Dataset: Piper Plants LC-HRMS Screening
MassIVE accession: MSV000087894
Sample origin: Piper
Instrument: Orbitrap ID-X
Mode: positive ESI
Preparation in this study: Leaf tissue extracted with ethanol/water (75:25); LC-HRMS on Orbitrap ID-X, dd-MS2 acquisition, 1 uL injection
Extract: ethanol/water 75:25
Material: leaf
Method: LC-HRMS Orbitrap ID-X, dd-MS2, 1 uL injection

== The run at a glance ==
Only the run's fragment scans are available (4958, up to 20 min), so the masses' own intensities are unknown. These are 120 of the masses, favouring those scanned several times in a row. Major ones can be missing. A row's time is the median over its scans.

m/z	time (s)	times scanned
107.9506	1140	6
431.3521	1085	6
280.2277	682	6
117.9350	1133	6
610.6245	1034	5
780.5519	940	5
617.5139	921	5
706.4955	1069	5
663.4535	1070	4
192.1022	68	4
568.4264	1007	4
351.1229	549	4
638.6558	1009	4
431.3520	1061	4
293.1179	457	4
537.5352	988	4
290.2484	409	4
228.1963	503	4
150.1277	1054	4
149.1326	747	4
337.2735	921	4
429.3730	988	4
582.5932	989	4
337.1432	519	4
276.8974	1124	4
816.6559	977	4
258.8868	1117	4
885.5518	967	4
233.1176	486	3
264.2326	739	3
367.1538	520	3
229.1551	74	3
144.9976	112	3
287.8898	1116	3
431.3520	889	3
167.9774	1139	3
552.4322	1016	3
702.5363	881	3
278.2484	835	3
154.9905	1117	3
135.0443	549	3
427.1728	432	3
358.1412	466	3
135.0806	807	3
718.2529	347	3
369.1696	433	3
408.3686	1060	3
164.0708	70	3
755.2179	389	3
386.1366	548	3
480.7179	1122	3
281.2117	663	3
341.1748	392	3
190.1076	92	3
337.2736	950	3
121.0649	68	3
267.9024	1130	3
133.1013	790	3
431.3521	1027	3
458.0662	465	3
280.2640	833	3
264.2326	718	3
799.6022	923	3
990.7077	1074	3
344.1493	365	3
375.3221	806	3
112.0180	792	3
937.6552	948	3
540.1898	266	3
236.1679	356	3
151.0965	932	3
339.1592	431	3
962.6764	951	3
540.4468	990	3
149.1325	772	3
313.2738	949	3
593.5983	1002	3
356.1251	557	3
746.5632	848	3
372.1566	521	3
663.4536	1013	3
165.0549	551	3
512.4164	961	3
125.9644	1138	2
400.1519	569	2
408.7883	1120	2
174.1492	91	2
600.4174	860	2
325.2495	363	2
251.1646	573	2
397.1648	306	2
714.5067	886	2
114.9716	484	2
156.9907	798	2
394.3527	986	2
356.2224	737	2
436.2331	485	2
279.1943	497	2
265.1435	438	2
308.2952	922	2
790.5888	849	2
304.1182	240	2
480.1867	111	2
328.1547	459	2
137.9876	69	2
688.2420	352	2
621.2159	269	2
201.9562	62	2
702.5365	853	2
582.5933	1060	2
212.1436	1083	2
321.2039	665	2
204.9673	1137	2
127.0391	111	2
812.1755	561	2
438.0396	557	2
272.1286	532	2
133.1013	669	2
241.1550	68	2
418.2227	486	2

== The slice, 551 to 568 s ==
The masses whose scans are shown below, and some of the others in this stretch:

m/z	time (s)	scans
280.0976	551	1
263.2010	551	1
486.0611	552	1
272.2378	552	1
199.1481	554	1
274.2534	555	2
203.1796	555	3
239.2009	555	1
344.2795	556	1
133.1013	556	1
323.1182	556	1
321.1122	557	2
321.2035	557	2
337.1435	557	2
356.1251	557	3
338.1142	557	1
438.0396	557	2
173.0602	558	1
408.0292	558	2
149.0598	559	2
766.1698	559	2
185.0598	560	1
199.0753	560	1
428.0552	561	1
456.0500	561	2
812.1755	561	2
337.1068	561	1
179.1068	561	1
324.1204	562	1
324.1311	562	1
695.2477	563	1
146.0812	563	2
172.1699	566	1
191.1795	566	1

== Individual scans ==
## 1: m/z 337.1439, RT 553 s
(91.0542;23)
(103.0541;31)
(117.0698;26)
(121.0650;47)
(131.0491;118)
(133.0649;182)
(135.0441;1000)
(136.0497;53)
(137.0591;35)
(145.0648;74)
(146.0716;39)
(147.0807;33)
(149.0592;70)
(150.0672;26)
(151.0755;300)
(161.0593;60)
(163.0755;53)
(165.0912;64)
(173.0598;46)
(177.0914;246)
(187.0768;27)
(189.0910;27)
Ion formula C21H21O4+; adduct and structure open.
Assigned peaks:
  177.0914: C11H13O2+ (C10H8O2 lost)
  173.0598: C11H9O2+ (C10H12O2 lost)
  165.0912: C10H13O2+ (C11H8O2 lost)
  163.0755: C10H11O2+ (C11H10O2 lost)
  161.0593: C10H9O2+ (C11H12O2 lost)
  151.0755: C9H11O2+ (C12H10O2 lost)
  149.0592: C9H9O2+ (C12H12O2 lost)
  145.0648: C10H9O+ (C11H12O3 lost)
  135.0441: C8H7O2+
  133.0649: C9H9O+
  131.0491: C9H7O+
  121.0650: C8H9O+

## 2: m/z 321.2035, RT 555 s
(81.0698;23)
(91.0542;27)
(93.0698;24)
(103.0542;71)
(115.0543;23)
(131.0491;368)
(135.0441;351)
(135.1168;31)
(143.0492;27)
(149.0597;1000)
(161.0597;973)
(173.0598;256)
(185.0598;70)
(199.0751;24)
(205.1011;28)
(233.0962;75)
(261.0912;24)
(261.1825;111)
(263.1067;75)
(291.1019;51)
Losses from the precursor: C2H4O2 to 261.1825. Fragments with one fitting formula: 103.0542 C8H7+. No confident formula. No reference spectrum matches.

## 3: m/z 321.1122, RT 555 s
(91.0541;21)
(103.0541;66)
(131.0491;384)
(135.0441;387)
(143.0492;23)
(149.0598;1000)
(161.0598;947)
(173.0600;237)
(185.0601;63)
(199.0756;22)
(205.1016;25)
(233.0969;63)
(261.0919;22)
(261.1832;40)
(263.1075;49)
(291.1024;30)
Ion formula C20H17O4+; adduct and structure open.
Assigned peaks:
  185.0601: C12H9O2+ (C8H8O2 lost)
  173.0600: C11H9O2+ (C9H8O2 lost)
  161.0598: C10H9O2+ (C10H8O2 lost)
  149.0598: C9H9O2+ (C11H8O2 lost)
  135.0441: C8H7O2+ (C12H10O2 lost)
  131.0491: C9H7O+ (C11H10O3 lost)
  103.0541: C8H7+

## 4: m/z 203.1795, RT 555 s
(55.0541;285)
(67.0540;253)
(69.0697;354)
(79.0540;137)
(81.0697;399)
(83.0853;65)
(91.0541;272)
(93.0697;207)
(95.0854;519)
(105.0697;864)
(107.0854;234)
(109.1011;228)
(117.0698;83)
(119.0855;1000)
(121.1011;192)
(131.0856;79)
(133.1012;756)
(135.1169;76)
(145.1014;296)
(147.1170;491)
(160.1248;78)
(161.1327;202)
Ion formula C15H23+; adduct and structure open.
Assigned peaks:
  161.1327: C12H17+ (C3H6 lost)
  147.1170: C11H15+ (C4H8 lost)
  145.1014: C11H13+ (C4H10 lost)
  135.1169: C10H15+ (C5H8 lost)
  133.1012: C10H13+ (C5H10 lost)
  131.0856: C10H11+ (C5H12 lost)
  121.1011: C9H13+ (C6H10 lost)
  119.0855: C9H11+ (C6H12 lost)
  117.0698: C9H9+ (C6H14 lost)
  109.1011: C8H13+ (C7H10 lost)
  107.0854: C8H11+ (C7H12 lost)
  105.0697: C8H9+ (C7H14 lost)
  95.0854: C7H11+ (C8H12 lost)
  93.0697: C7H9+ (C8H14 lost)
  91.0541: C7H7+ (C8H16 lost)
  83.0853: C6H11+ (C9H12 lost)
  81.0697: C6H9+ (C9H14 lost)
  79.0540: C6H7+ (C9H16 lost)
  69.0697: C5H9+ (C10H14 lost)
  67.0540: C5H7+ (C10H16 lost)
  55.0541: C4H7+ (C11H16 lost)

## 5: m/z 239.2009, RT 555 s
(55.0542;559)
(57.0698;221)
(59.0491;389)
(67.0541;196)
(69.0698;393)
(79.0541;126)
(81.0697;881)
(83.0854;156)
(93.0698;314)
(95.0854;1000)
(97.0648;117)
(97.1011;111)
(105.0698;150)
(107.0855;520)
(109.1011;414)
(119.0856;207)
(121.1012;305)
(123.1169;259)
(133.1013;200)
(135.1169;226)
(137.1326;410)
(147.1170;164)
Likely formula C15H26O2 ([M+H]+, ion C15H27O2+).
Assigned peaks:
  137.1326: C10H17+ (C5H10O2 lost)
  135.1169: C10H15+ (C5H12O2 lost)
  123.1169: C9H15+ (C6H12O2 lost)
  121.1012: C9H13+ (C6H14O2 lost)
  119.0856: C9H11+
  109.1011: C8H13+ (C7H14O2 lost)
  107.0855: C8H11+ (C7H16O2 lost)
  105.0698: C8H9+
  97.1011: C7H13+ (C8H14O2 lost)
  97.0648: C6H9O+ (C9H18O lost)
  95.0854: C7H11+ (C8H16O2 lost)
  93.0698: C7H9+ (C8H18O2 lost)
  83.0854: C6H11+ (C9H16O2 lost)
  81.0697: C6H9+ (C9H18O2 lost)
  79.0541: C6H7+ (C9H20O2 lost)
  69.0698: C5H9+ (C10H18O2 lost)
  67.0541: C5H7+ (C10H20O2 lost)
  59.0491: C3H7O+ (C12H20O lost)
  57.0698: C4H9+ (C11H18O2 lost)
  55.0542: C4H7+ (C11H20O2 lost)

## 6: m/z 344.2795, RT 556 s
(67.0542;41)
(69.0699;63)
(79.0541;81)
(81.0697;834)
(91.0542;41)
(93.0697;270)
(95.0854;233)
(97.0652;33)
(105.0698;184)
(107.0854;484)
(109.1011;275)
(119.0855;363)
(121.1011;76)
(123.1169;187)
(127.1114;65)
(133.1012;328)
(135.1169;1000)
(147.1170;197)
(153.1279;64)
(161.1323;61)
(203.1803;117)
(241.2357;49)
Likely formula C19H34O4 ([M+NH4]+, ion C19H38NO4+).
Assigned peaks:
  161.1323: C12H17+
  153.1279: C10H17O+ (C9H21NO3 lost)
  147.1170: C11H15+
  135.1169: C10H15+
  133.1012: C10H13+
  127.1114: C8H15O+
  123.1169: C9H15+
  121.1011: C9H13+
  119.0855: C9H11+
  109.1011: C8H13+
  107.0854: C8H11+
  105.0698: C8H9+
  95.0854: C7H11+
  93.0697: C7H9+
  91.0542: C7H7+
  81.0697: C6H9+
  79.0541: C6H7+
  69.0699: C5H9+
  67.0542: C5H7+

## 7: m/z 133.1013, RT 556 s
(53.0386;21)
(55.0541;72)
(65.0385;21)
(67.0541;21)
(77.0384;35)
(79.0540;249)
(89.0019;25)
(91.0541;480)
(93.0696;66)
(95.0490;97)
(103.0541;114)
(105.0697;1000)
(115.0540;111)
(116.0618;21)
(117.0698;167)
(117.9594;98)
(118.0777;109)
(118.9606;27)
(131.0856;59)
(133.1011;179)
Ion formula C10H13+; adduct and structure open. Class: Benzene and substituted derivatives.
Assigned peaks:
  133.1011: precursor
  118.0777: C9H10+•
  117.0698: C9H9+ (CH4 lost)
  105.0697: C8H9+ (C2H4 lost)
  103.0541: C8H7+ (C2H6 lost)
  93.0696: C7H9+ (C3H4 lost)
  91.0541: C7H7+ (C3H6 lost)
  79.0540: C6H7+ (C4H6 lost)
  55.0541: C4H7+ (C6H6 lost)

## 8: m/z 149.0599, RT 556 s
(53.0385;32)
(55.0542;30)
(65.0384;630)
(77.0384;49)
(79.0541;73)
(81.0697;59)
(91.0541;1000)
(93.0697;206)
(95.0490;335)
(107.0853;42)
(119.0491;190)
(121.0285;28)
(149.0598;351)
Ion formula C9H9O2+; adduct and structure open.
Assigned peaks:
  149.0598: precursor
  119.0491: C8H7O+ (CH2O lost)
  95.0490: C6H7O+ (C3H2O lost)
  93.0697: C7H9+ (C2O2 lost)
  91.0541: C7H7+ (C2H2O2 lost)
  79.0541: C6H7+ (C3H2O2 lost)
  77.0384: C6H5+ (C3H4O2 lost)
  65.0384: C5H5+ (C4H4O2 lost)

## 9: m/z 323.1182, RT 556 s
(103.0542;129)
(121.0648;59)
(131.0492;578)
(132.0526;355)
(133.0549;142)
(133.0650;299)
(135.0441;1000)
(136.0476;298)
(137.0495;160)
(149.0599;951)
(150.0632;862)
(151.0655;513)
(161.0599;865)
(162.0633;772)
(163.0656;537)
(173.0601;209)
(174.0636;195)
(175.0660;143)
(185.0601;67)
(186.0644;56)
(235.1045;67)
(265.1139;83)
The ion at 162.0633 would be the monomer if this is a proton-bound dimer. Fragments with one fitting formula: 121.0648 C8H9O+, 103.0542 C8H7+. No confident formula. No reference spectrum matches.

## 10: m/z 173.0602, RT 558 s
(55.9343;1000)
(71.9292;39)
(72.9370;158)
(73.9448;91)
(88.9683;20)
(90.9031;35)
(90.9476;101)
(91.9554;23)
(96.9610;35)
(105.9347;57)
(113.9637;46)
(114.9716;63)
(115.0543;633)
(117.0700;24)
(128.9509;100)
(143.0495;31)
Tentative composition C11H9O2+. This spectrum alone may not be enough to confirm it. Much of the strong signal is not assigned to this ion.

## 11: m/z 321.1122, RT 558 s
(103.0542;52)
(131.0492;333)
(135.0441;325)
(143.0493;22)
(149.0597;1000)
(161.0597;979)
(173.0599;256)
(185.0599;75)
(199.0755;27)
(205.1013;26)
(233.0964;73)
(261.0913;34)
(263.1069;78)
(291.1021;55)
Ion formula C20H17O4+; adduct and structure open.
Assigned peaks:
  291.1021: C19H15O3+ (CH2O lost)
  263.1069: C18H15O2+ (C2H2O2 lost)
  233.0964: C17H13O+ (C3H4O3 lost)
  185.0599: C12H9O2+ (C8H8O2 lost)
  173.0599: C11H9O2+ (C9H8O2 lost)
  161.0597: C10H9O2+ (C10H8O2 lost)
  149.0597: C9H9O2+ (C11H8O2 lost)
  135.0441: C8H7O2+ (C12H10O2 lost)
  131.0492: C9H7O+ (C11H10O3 lost)
  103.0542: C8H7+

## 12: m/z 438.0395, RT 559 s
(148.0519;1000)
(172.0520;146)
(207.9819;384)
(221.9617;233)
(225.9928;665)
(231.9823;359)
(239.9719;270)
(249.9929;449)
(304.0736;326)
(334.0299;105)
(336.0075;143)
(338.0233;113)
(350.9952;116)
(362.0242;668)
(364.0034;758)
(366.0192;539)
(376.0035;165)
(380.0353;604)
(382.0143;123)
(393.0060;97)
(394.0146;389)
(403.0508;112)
Ranked ion formulas (unconfirmed): C20H12N3O7S+ 0.72. The first would be C20H11N3O7S as [M+H]+. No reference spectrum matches.

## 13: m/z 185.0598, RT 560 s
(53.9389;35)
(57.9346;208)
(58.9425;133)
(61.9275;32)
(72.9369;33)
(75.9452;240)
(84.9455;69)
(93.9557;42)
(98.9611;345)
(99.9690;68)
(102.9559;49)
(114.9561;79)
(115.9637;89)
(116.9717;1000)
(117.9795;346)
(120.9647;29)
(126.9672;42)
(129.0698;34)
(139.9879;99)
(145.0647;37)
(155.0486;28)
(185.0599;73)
Tentative composition C12H9O2+. Much of the strong signal is not assigned to this ion.

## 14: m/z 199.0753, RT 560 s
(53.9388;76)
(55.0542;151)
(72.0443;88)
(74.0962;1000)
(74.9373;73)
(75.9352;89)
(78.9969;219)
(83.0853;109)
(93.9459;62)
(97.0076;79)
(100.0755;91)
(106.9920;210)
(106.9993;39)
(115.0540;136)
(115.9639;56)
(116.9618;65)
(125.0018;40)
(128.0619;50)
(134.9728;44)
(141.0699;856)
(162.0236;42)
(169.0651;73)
Tentative composition C13H11O2+. This spectrum alone may not be enough to confirm it. Much of the strong signal is not assigned to this ion.

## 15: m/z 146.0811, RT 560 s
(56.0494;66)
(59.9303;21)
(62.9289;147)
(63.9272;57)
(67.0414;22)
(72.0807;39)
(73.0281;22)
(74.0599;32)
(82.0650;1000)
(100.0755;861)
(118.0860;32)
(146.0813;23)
Likely formula C6H11NO3 ([M+H]+, ion C6H12NO3+). Class: Carboxylic acids and derivatives.
Chance of each structure for C6H11NO3 [M+H]+:
  CN1CC(O)CC1C(=O)O 0.37
  O=C(O)C1CCC(O)CN1 0.07
  (4-hydroxy-1-methylpyrrolidin-2-yl) formate, CN1CC(O)CC1OC=O 0.04
  none of these 0.52
Assigned peaks:
  146.0813: precursor
  100.0755: C5H10NO+ (CH2O2 lost)
  82.0650: C5H8N+ (CH2O2 + H2O lost)
  56.0494: C3H6N+ (C3H6O3 lost)

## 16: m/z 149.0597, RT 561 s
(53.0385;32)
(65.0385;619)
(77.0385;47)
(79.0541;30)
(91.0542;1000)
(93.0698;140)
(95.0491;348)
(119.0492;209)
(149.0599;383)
Ion formula C9H9O2+; adduct and structure open.
Assigned peaks:
  149.0599: precursor
  119.0492: C8H7O+ (CH2O lost)
  95.0491: C6H7O+ (C3H2O lost)
  93.0698: C7H9+ (C2O2 lost)
  91.0542: C7H7+ (C2H2O2 lost)
  77.0385: C6H5+ (C3H4O2 lost)
  65.0385: C5H5+ (C4H4O2 lost)

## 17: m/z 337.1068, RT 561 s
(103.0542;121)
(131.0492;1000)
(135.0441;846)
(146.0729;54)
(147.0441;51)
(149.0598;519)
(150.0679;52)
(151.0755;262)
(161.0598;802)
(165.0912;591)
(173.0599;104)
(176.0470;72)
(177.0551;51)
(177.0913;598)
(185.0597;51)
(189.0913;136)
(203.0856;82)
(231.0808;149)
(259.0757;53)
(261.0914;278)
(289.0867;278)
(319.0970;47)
Ion formula C20H17O5+; adduct and structure open. Class: Furanoid lignans.
Assigned peaks:
  319.0970: C20H15O4+ (H2O lost)
  289.0867: C19H13O3+ (CH4O2 lost)
  261.0914: C18H13O2+ (C2H4O3 lost)
  259.0757: C18H11O2+ (C2H6O3 lost)
  231.0808: C17H11O+ (C3H6O4 lost)
  203.0856: C16H11+ (C4H6O5 lost)
  189.0913: C12H13O2+ (C8H4O3 lost)
  185.0597: C12H9O2+ (C8H8O3 lost)
  177.0551: C10H9O3+ (C10H8O2 lost)
  173.0599: C11H9O2+ (C9H8O3 lost)
  161.0598: C10H9O2+ (C10H8O3 lost)
  151.0755: C9H11O2+ (C11H6O3 lost)
  149.0598: C9H9O2+ (C11H8O3 lost)
  147.0441: C9H7O2+ (C11H10O3 lost)
  135.0441: C8H7O2+
  131.0492: C9H7O+
  103.0542: C8H7+

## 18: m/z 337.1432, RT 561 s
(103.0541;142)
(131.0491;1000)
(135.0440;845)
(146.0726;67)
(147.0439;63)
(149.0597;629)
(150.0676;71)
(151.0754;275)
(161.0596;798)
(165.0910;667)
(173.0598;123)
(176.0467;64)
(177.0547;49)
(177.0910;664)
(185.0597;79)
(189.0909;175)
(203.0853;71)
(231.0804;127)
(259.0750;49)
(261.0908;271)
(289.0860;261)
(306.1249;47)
Ion formula C21H21O4+; adduct and structure open.
Assigned peaks:
  289.0860: C19H13O3+
  261.0908: C18H13O2+ (C3H8O2 lost)
  259.0750: C18H11O2+
  231.0804: C17H11O+ (C4H10O3 lost)
  203.0853: C16H11+ (C5H10O4 lost)
  189.0909: C12H13O2+ (C9H8O2 lost)
  185.0597: C12H9O2+ (C9H12O2 lost)
  177.0910: C11H13O2+ (C10H8O2 lost)
  177.0547: C10H9O3+ (C11H12O lost)
  173.0598: C11H9O2+ (C10H12O2 lost)
  165.0910: C10H13O2+ (C11H8O2 lost)
  161.0596: C10H9O2+ (C11H12O2 lost)
  151.0754: C9H11O2+ (C12H10O2 lost)
  149.0597: C9H9O2+ (C12H12O2 lost)
  147.0439: C9H7O2+ (C12H14O2 lost)
  135.0440: C8H7O2+
  131.0491: C9H7O+
  103.0541: C8H7+

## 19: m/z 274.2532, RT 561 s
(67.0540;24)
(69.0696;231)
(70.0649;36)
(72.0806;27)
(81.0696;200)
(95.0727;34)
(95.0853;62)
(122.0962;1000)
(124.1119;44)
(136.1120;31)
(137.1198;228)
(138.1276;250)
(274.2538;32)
Likely formula C19H31N ([M+H]+, ion C19H32N+).
Assigned peaks:
  274.2538: precursor
  138.1276: C9H16N+ (C10H16 lost)
  124.1119: C8H14N+ (C11H18 lost)
  122.0962: C8H12N+ (C11H20 lost)
  95.0853: C7H11+ (C12H21N lost)
  81.0696: C6H9+ (C13H23N lost)
  69.0696: C5H9+

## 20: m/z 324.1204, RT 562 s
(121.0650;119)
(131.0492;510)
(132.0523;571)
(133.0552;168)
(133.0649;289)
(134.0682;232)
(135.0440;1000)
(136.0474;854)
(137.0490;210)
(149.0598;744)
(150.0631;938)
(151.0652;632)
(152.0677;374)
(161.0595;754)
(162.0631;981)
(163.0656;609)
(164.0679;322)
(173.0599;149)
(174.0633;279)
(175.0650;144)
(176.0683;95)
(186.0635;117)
Fragments with one fitting formula: 121.0650 C8H9O+. No confident formula. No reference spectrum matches.

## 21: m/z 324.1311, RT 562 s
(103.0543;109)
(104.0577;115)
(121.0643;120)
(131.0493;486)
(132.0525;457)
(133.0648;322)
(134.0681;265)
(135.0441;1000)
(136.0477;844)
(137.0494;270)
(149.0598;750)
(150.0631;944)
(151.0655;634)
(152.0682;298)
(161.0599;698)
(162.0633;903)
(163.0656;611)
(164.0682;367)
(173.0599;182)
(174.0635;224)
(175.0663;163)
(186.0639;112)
Fragments with one fitting formula: 121.0643 C8H9O+, 103.0543 C8H7+. No confident formula. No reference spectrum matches.

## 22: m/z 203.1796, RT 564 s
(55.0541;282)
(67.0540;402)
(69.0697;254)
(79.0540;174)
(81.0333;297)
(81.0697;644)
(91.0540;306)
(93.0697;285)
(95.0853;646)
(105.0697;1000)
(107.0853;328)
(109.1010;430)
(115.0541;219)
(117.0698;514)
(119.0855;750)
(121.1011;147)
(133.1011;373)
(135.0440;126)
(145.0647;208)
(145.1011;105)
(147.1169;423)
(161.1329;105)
Ion formula C15H23+; adduct and structure open.
Assigned peaks:
  161.1329: C12H17+ (C3H6 lost)
  147.1169: C11H15+ (C4H8 lost)
  145.1011: C11H13+ (C4H10 lost)
  133.1011: C10H13+ (C5H10 lost)
  121.1011: C9H13+ (C6H10 lost)
  119.0855: C9H11+ (C6H12 lost)
  117.0698: C9H9+ (C6H14 lost)
  109.1010: C8H13+ (C7H10 lost)
  107.0853: C8H11+ (C7H12 lost)
  105.0697: C8H9+ (C7H14 lost)
  95.0853: C7H11+ (C8H12 lost)
  93.0697: C7H9+ (C8H14 lost)
  91.0540: C7H7+ (C8H16 lost)
  81.0697: C6H9+ (C9H14 lost)
  79.0540: C6H7+ (C9H16 lost)
  69.0697: C5H9+ (C10H14 lost)
  67.0540: C5H7+ (C10H16 lost)
  55.0541: C4H7+ (C11H16 lost)

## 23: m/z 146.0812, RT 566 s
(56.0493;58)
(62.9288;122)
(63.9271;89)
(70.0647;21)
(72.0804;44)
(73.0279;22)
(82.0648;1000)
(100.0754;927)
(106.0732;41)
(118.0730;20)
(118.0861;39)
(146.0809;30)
Likely formula C6H11NO3 ([M+H]+, ion C6H12NO3+). Class: Carboxylic acids and derivatives.
Chance of each structure for C6H11NO3 [M+H]+:
  CN1CC(O)CC1C(=O)O 0.37
  O=C(O)C1CCC(O)CN1 0.07
  (4-hydroxy-1-methylpyrrolidin-2-yl) formate, CN1CC(O)CC1OC=O 0.04
  none of these 0.52
Assigned peaks:
  146.0809: precursor
  100.0754: C5H10NO+ (CH2O2 lost)
  82.0648: C5H8N+ (CH2O2 + H2O lost)
  72.0804: C4H10N+ (C2H2O3 lost)
  56.0493: C3H6N+ (C3H6O3 lost)

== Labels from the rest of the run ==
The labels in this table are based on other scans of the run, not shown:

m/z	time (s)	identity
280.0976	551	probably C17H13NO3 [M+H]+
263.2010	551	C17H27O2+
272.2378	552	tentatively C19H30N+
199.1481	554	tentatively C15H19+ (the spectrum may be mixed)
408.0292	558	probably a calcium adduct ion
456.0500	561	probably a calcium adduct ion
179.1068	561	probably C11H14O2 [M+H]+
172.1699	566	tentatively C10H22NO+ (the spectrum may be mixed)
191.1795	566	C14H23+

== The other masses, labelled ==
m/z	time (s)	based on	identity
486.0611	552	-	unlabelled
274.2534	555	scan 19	probably C19H31N [M+H]+
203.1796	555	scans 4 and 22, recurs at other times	C15H23+ (perhaps background, or a peak's tail)
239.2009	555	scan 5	probably C15H26O2 [M+H]+
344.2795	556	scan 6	probably C19H34O4 [M+NH4]+
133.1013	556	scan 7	C10H13+
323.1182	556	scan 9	unlabelled
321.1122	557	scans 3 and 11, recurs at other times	C20H17O4+ (perhaps background, or a peak's tail)
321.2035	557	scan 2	unlabelled
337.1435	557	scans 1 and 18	C21H21O4+
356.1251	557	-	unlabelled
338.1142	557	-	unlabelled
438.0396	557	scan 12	unlabelled
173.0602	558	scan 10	tentatively C11H9O2+ (the spectrum may be mixed)
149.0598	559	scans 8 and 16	C9H9O2+
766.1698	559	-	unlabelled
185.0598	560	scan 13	tentatively C12H9O2+ (the spectrum may be mixed)
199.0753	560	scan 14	tentatively C13H11O2+ (the spectrum may be mixed)
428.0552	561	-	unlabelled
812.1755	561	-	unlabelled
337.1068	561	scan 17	C20H17O5+
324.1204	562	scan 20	unlabelled
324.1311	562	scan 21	unlabelled
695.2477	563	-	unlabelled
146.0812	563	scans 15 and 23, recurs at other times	probably C6H11NO3 [M+H]+ (perhaps background, or a peak's tail)